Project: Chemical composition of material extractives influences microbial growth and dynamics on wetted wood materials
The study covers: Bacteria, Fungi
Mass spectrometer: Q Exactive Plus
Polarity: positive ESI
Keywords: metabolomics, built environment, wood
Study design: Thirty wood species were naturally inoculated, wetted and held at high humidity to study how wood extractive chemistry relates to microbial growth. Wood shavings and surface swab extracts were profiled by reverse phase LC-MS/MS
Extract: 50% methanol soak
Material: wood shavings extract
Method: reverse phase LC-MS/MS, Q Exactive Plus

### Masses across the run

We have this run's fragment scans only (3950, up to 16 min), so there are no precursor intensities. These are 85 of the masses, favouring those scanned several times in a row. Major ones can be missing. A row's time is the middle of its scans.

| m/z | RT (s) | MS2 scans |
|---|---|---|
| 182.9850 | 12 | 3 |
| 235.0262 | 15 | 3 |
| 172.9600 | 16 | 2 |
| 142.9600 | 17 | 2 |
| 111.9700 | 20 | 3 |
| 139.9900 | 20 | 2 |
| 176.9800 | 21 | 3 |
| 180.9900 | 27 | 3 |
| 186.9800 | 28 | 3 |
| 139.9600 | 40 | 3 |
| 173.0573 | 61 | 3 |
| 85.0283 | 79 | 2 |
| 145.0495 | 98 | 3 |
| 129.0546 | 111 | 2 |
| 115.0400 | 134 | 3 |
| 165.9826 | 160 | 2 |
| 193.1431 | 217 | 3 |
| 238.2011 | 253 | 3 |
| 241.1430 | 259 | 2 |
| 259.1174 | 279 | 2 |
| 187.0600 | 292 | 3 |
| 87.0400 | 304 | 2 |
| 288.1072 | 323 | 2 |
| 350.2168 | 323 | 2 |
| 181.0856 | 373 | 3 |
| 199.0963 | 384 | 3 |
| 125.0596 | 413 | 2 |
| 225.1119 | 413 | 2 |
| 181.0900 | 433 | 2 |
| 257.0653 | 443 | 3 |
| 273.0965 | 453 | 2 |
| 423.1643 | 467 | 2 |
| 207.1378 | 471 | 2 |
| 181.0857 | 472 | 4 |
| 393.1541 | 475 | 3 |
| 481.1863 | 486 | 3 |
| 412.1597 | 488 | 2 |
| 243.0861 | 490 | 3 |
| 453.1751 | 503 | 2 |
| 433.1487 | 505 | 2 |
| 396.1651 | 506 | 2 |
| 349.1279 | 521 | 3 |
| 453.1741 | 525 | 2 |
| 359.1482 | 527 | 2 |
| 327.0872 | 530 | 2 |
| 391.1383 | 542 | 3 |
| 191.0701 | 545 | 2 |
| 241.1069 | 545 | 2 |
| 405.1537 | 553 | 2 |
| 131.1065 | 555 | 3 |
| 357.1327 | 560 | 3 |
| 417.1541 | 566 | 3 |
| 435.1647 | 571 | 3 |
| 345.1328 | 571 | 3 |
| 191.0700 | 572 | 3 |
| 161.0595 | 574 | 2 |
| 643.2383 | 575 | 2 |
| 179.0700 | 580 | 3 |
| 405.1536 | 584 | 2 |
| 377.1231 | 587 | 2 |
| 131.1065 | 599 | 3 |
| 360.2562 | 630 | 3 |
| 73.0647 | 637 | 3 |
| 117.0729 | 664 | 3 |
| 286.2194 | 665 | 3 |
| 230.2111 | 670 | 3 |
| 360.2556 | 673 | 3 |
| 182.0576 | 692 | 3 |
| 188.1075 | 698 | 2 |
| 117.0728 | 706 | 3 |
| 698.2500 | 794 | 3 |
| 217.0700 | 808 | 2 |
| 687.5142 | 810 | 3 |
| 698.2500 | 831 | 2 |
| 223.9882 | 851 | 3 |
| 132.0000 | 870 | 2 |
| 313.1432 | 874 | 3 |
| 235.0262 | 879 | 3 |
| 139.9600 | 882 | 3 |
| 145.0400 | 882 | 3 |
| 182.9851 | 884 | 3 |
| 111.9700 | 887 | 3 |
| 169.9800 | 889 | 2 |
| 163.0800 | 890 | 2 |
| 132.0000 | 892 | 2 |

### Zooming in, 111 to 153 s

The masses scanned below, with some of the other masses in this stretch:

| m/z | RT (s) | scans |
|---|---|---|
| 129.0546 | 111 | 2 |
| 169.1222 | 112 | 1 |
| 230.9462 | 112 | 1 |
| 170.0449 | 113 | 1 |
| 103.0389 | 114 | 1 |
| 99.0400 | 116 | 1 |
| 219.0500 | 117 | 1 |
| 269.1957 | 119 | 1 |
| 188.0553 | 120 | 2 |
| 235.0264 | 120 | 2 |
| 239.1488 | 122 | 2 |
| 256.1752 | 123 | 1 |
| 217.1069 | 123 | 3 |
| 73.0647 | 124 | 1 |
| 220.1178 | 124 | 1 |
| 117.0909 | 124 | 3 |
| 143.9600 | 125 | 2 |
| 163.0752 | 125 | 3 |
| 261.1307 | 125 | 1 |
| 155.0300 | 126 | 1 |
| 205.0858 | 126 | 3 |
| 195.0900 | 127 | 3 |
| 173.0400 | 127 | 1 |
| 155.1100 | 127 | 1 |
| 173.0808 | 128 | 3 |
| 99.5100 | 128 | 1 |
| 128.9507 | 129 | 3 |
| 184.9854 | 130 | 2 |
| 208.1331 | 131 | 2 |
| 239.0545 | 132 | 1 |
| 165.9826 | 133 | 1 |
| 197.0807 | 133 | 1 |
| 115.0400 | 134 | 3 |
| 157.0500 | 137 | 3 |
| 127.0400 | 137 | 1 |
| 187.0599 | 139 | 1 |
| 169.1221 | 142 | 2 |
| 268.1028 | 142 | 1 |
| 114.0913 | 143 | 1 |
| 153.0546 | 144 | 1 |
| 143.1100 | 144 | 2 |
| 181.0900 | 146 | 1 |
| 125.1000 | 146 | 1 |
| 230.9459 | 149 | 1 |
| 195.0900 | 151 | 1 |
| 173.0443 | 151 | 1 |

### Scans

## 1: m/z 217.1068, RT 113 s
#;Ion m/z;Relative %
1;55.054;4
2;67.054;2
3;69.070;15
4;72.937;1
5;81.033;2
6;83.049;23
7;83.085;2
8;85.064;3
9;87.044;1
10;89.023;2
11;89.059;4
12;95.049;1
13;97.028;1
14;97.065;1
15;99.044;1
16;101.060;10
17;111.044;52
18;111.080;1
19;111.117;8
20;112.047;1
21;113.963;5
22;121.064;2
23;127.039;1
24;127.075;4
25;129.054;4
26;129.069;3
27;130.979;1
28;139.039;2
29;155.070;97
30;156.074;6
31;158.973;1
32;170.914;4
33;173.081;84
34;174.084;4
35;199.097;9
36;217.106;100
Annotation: Composition C10H17O5+; not identified further.
Peaks:
  217.106 C10H17O5+ precursor
  199.097 C10H15O4+ loss of H2O
  173.081 C8H13O4+ loss of C2H4O
  155.070 C8H11O3+ loss of C2H6O2
  111.117 C8H15+
  111.044 C6H7O2+
  101.060 C5H9O2+
  89.059 C4H9O2+
  83.049 C5H7O+
  69.070 C5H9+

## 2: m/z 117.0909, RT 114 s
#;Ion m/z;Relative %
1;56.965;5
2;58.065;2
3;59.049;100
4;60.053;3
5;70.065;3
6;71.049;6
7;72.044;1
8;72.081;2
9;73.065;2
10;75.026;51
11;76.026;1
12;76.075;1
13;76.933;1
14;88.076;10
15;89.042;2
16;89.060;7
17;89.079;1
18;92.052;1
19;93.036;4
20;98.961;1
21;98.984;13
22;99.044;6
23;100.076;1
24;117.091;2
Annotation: Composition C6H13O2+; not identified further.
Peaks:
  117.091 C6H13O2+ precursor
  89.060 C4H9O2+ loss of C2H4
  71.049 C4H7O+ loss of C2H6O
  59.049 C3H7O+ loss of C3H6O

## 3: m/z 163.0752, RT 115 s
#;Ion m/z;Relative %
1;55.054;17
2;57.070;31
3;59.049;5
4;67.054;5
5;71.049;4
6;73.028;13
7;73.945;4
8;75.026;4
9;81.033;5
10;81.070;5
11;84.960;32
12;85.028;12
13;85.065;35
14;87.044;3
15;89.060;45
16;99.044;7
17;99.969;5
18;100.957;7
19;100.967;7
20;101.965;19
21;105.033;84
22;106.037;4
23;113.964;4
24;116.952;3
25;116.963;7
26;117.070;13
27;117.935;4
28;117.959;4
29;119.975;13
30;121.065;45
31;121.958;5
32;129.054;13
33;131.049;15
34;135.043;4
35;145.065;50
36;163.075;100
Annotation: Composition C10H11O2+; not identified further. Possibly formed in the source.
Peaks:
  163.075 C10H11O2+ precursor
  145.065 C10H9O+ loss of H2O
  135.043 C8H7O2+ loss of C2H4
  131.049 C9H7O+ loss of CH4O
  121.065 C8H9O+ loss of C2H2O
  117.070 C9H9+ loss of CH2O2
  105.033 C7H5O+ loss of C3H6O
  99.044 C5H7O2+ loss of C5H4
  85.028 C4H5O2+ loss of C6H6
  81.070 C6H9+ loss of C4H2O2
  81.033 C5H5O+ loss of C5H6O
  73.028 C3H5O2+ loss of C7H6
  71.049 C4H7O+ loss of C6H4O
  67.054 C5H7+ loss of C5H4O2
  59.049 C3H7O+
  55.054 C4H7+

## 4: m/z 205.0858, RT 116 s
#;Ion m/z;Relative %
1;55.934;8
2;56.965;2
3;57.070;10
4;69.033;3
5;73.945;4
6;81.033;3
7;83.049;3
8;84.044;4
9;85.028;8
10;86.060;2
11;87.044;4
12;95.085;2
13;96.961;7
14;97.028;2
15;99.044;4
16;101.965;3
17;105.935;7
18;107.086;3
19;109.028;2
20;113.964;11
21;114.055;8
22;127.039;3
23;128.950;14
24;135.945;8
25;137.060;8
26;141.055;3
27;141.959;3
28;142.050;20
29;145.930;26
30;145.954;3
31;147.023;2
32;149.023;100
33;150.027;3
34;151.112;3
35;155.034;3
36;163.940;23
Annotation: Likely formula C12H12O3 ([M+H]+, ion C12H13O3+).
Peaks:
  149.023 C8H5O3+ loss of C4H8
  137.060 C8H9O2+ loss of C4H4O
  99.044 C5H7O2+
  87.044 C4H7O2+
  85.028 C4H5O2+
  57.070 C4H9+

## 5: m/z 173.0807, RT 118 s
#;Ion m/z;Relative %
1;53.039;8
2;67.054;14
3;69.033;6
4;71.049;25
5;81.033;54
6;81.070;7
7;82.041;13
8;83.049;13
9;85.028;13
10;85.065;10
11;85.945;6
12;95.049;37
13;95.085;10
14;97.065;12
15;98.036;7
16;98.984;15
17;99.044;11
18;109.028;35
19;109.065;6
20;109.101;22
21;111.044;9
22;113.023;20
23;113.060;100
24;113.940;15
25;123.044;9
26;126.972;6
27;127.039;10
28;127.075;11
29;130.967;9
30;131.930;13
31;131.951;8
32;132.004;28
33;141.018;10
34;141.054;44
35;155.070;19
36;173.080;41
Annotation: Likely formula C8H12O4 ([M+H]+, ion C8H13O4+).
Peaks:
  173.080 C8H13O4+ precursor
  155.070 C8H11O3+ loss of H2O
  141.054 C7H9O3+ loss of CH4O
  127.075 C7H11O2+ loss of CH2O2
  127.039 C6H7O3+ loss of C2H6O
  123.044 C7H7O2+
  113.060 C6H9O2+ loss of C2H4O2
  113.023 C5H5O3+ loss of C3H8O
  111.044 C6H7O2+ loss of C2H6O2
  109.065 C7H9O+ loss of CH2O2 + H2O
  109.028 C6H5O2+
  99.044 C5H7O2+ loss of C3H6O2
  97.065 C6H9O+ loss of C2H4O3
  95.085 C7H11+ loss of CH2O4
  95.049 C6H7O+ loss of C2H6O3
  85.065 C5H9O+ loss of C3H4O3
  85.028 C4H5O2+ loss of C4H8O2
  83.049 C5H7O+ loss of C3H6O3
  81.070 C6H9+ loss of C2H4O4
  81.033 C5H5O+ loss of C3H8O3
  71.049 C4H7O+
  69.033 C4H5O+
  67.054 C5H7+
  53.039 C4H5+
Candidates for C8H12O4 [M+H]+, with the chance of each:
  COC1C=CC(=O)C(C)(OC)O1 (in silico) (5%)
  4,6-dimethoxy-6-methyl-2H-pyran-5-one, COC1=CCOC(C)(OC)C1=O (4%)
  5-hydroxy-2,4-dimethoxy-5-methylcyclopent-2-en-1-one, COC1=CC(OC)C(C)(O)C1=O (3%)
  other (88%)

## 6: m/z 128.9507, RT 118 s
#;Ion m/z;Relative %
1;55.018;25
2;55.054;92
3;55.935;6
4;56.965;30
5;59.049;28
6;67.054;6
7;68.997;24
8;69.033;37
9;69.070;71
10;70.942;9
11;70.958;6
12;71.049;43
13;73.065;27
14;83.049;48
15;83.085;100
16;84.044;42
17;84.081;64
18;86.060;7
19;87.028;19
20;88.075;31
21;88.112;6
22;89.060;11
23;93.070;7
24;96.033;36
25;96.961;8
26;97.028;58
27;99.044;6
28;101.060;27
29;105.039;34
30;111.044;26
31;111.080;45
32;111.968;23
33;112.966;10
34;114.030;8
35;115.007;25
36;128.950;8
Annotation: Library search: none. No formula scored well.

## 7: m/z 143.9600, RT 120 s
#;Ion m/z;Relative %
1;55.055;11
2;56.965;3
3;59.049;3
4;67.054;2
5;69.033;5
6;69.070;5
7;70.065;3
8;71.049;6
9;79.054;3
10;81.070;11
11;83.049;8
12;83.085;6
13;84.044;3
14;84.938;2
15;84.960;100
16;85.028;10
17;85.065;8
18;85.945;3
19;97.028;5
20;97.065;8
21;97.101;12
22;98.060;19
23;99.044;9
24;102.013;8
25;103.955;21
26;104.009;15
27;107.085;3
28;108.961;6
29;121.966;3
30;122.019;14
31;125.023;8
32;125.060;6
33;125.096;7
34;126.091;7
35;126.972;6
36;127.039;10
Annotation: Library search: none. No formula scored well.

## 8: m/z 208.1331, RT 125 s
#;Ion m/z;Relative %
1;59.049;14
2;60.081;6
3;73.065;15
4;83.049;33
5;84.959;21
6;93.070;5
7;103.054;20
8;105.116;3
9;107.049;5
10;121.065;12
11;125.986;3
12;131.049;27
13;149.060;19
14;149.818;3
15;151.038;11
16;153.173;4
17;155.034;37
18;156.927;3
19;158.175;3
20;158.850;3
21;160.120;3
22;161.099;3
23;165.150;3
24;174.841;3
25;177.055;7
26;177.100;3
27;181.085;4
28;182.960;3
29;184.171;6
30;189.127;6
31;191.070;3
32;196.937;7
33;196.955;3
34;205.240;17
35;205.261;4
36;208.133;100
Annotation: Tentative composition C12H18NO2+.
Peaks:
  208.133 C12H18NO2+ precursor
  149.060 C9H9O2+ loss of C3H9N
  131.049 C9H7O+
  121.065 C8H9O+ loss of C4H9NO
  107.049 C7H7O+
  103.054 C8H7+
  93.070 C7H9+
  83.049 C5H7O+
  73.065 C4H9O+
  60.081 C3H10N+
  59.049 C3H7O+

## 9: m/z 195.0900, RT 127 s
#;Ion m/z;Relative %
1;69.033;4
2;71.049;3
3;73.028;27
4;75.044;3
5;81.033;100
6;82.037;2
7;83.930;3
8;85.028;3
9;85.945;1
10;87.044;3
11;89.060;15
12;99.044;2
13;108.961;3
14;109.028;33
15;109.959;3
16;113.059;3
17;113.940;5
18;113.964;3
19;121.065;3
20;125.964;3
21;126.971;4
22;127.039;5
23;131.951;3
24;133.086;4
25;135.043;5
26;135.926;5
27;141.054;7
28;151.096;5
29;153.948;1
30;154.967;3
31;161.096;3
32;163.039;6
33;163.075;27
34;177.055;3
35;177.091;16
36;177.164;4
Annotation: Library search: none. No formula scored well. Small ions: 89.060 C4H9O2+, 73.028 C3H5O2+. Commonly read as 89.060 (polyethylene glycol unit), though other structures fit.

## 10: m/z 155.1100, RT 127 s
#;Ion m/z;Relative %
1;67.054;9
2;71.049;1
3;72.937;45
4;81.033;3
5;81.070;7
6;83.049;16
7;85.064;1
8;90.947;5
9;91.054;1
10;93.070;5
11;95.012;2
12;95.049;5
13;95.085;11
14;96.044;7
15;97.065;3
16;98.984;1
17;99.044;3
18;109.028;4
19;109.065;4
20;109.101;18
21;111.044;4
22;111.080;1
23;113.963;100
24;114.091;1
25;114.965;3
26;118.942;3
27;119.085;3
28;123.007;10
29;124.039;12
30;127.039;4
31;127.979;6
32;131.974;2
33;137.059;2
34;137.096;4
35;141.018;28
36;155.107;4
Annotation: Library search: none. No formula scored well.

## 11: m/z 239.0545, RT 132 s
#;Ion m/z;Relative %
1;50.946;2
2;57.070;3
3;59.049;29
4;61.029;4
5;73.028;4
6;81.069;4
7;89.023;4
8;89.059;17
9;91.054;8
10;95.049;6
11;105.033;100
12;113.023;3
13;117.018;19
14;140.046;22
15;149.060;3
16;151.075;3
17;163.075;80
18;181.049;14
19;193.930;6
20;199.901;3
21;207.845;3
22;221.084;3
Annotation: Tentative composition C11H11O6+.
Peaks:
  181.049 C9H9O4+ loss of C2H2O2
  117.018 C4H5O4+
  105.033 C7H5O+
  95.049 C6H7O+
  91.054 C7H7+
  89.023 C3H5O3+
  61.029 C2H5O2+
  59.049 C3H7O+
Candidates for C11H10O6 [M+H]+, with the chance of each:
  2-(benzoyloxy)butanedioic acid, O=C(O)CC(OC(=O)c1ccccc1)C(=O)O (19%)
  other (81%)

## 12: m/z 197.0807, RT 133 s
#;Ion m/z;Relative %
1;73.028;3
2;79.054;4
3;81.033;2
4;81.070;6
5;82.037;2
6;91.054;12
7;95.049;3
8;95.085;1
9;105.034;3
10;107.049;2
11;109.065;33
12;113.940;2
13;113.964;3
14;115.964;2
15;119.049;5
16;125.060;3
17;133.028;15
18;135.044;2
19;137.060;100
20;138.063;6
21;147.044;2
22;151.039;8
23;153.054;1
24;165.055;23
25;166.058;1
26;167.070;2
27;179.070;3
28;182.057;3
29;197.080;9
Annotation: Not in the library, but it fragments like 1-(2-hydroxy-4,6-dimethoxyphenyl)-2-methoxyethan-1-one (COCC(=O)c1c(O)cc(OC)cc1OC) offset by -30.0106 = -CH2O. Likely C10H12O4, observed as [M+H]+. Treat the relationship as a lead only.
Peaks:
  197.080 C10H13O4+ precursor
  179.070 C10H11O3+ loss of H2O
  167.070 C9H11O3+ loss of CH2O
  165.055 C9H9O3+ loss of CH4O
  153.054 C8H9O3+ loss of C2H4O
  151.039 C8H7O3+ loss of C2H6O
  137.060 C8H9O2+ loss of C2H4O2
  135.044 C8H7O2+ loss of C2H6O2
  133.028 C8H5O2+
  125.060 C7H9O2+ loss of C3H4O2
  109.065 C7H9O+ loss of C3H4O3
  107.049 C7H7O+ loss of C3H6O3
  105.034 C7H5O+ loss of C3H8O3
  95.049 C6H7O+
  91.054 C7H7+
  81.070 C6H9+
  79.054 C6H7+

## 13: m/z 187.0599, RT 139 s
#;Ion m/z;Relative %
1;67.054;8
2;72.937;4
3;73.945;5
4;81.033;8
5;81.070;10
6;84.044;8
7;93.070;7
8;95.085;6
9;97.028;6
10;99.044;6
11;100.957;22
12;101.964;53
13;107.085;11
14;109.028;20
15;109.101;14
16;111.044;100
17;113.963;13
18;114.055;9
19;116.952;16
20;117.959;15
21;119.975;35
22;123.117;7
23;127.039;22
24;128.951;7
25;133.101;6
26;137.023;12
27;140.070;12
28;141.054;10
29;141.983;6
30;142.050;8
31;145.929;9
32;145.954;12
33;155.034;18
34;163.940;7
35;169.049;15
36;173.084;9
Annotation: Likely formula C8H10O5 ([M+H]+, ion C8H11O5+).
Peaks:
  169.049 C8H9O4+ loss of H2O
  155.034 C7H7O4+ loss of CH4O
  141.054 C7H9O3+ loss of CH2O2
  137.023 C7H5O3+
  127.039 C6H7O3+ loss of C2H4O2
  111.044 C6H7O2+ loss of C2H4O3
  109.028 C6H5O2+ loss of C2H6O3
  99.044 C5H7O2+ loss of C3H4O3
  97.028 C5H5O2+ loss of C3H6O3
  81.070 C6H9+
  81.033 C5H5O+
  67.054 C5H7+
Candidates for C8H10O5 [M+H]+, with the chance of each:
  4R-Talactone B, COC(=O)CC1=C(O)C(=O)OC1C (7%)
  COC(=O)CC1(OC)C=CC(=O)O1 (in silico) (5%)
  other (88%)

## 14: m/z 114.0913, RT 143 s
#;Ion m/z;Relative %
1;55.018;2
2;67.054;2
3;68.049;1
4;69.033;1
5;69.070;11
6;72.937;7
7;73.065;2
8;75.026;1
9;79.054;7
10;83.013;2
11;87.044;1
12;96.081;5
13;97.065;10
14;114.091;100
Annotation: Composition C6H12NO+; not identified further.
Peaks:
  114.091 C6H12NO+ precursor
  97.065 C6H9O+ loss of NH3
  96.081 C6H10N+ loss of H2O
  79.054 C6H7+ loss of H2O + NH3
  73.065 C4H9O+ loss of C2H3N
  69.070 C5H9+ loss of CH3NO
  69.033 C4H5O+ loss of C2H7N
  68.049 C4H6N+ loss of C2H6O
  67.054 C5H7+ loss of CH5NO
  55.018 C3H3O+ loss of C3H9N

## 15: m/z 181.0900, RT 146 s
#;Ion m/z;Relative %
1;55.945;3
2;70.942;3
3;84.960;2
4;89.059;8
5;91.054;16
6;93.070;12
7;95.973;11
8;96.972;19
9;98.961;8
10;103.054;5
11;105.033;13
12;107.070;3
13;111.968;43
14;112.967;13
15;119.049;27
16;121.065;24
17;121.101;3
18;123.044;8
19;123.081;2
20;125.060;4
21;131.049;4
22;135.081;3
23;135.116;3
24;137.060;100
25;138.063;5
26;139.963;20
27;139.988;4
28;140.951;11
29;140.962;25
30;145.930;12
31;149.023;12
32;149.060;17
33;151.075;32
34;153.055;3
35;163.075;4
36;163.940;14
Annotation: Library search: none. No formula scored well. Small ions: 89.059 C4H9O2+.

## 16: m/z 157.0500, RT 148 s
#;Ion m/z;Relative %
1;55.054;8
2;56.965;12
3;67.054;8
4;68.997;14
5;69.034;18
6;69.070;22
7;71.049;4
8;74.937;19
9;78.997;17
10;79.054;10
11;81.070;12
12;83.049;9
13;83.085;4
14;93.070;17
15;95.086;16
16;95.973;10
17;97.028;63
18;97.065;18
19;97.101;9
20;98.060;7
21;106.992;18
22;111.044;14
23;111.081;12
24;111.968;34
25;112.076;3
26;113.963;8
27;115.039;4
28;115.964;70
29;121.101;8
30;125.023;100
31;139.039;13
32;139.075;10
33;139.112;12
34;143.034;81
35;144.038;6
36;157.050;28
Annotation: Likely formula C7H8O4 ([M+H]+, ion C7H9O4+).
Peaks:
  157.050 C7H9O4+ precursor
  143.034 C6H7O4+ loss of CH2
  139.039 C7H7O3+ loss of H2O
  125.023 C6H5O3+ loss of CH4O
  111.044 C6H7O2+ loss of CH2O2
  97.028 C5H5O2+ loss of C2H4O2
  83.049 C5H7O+ loss of C2H2O3
  79.054 C6H7+ loss of CH2O4
  69.070 C5H9+ loss of C2O4
  69.034 C4H5O+ loss of C3H4O3
  68.997 C3HO2+ loss of C4H8O2
  67.054 C5H7+ loss of C2H2O4
  55.054 C4H7+

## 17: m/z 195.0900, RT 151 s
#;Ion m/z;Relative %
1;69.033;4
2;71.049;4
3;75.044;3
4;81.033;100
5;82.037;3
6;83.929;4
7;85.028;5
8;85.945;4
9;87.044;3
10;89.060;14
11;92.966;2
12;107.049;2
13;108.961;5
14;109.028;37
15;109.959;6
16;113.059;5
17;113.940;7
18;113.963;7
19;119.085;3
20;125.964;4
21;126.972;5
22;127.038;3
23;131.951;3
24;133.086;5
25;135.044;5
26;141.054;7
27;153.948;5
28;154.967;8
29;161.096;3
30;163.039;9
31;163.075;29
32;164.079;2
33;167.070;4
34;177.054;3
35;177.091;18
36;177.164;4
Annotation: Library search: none. No formula scored well. Small ions: 89.060 C4H9O2+.

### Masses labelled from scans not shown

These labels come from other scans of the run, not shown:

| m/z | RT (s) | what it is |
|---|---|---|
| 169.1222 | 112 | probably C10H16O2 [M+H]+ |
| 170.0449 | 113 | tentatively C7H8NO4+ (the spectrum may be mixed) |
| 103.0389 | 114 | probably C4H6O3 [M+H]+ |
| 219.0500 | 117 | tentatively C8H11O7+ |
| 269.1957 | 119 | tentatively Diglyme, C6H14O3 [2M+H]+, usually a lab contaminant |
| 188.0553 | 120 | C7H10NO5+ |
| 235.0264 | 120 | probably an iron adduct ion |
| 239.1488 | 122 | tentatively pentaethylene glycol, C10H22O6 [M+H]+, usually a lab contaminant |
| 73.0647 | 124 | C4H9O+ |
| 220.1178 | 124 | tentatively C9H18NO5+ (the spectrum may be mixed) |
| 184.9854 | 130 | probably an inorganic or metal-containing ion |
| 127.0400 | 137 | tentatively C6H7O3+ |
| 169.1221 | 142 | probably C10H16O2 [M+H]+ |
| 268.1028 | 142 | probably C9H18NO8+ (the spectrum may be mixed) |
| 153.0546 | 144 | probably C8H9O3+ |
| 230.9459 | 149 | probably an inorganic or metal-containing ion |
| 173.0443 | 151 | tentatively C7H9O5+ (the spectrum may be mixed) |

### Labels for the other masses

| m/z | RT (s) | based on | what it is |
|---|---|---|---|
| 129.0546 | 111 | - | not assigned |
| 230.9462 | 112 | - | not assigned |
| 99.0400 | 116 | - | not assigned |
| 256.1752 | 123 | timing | probably [M+NH4]+ of the molecule that gives 239.1488 (tentatively pentaethylene glycol), usually a lab contaminant |
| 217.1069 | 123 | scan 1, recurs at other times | C10H17O5+ (perhaps background, or a peak's tail) |
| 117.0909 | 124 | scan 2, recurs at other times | C6H13O2+ (perhaps background, or a peak's tail) |
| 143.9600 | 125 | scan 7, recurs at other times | not assigned (perhaps background, or a peak's tail) |
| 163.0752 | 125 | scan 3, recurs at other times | C10H11O2+ (perhaps background, or a peak's tail) |
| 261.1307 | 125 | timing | probably [M+Na]+ of the molecule that gives 239.1488 (tentatively pentaethylene glycol), usually a lab contaminant |
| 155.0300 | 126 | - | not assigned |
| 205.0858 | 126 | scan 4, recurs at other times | probably C12H12O3 [M+H]+ (perhaps background, or a peak's tail) |
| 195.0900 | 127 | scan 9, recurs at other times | not assigned (perhaps background, or a peak's tail) |
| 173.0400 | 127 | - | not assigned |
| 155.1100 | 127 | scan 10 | not assigned |
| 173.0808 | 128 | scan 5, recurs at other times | probably C8H12O4 [M+H]+ (perhaps background, or a peak's tail) |
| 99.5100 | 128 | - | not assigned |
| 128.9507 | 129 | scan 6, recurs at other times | not assigned (perhaps background, or a peak's tail) |
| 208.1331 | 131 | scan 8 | tentatively C12H18NO2+ |
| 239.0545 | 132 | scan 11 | tentatively C11H11O6+ |
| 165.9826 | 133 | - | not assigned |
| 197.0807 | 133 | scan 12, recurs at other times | probably C10H12O4 [M+H]+ (perhaps background, or a peak's tail) |
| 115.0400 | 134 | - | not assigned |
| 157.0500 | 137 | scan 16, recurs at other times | probably C7H8O4 [M+H]+ (perhaps background, or a peak's tail) |
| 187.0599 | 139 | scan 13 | probably C8H10O5 [M+H]+ |
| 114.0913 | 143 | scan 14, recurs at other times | C6H12NO+ (perhaps background, or a peak's tail) |
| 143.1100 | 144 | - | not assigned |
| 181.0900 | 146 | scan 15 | not assigned |
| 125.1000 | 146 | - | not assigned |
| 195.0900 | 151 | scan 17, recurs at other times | not assigned (perhaps background, or a peak's tail) |

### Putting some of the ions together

- At 122 s, 3 masses probably come from one molecule, tentatively pentaethylene glycol (C10H22O6), usually a lab contaminant: 239.1488 [M+H]+, 261.1307 [M+Na]+ and 256.1752 [M+NH4]+.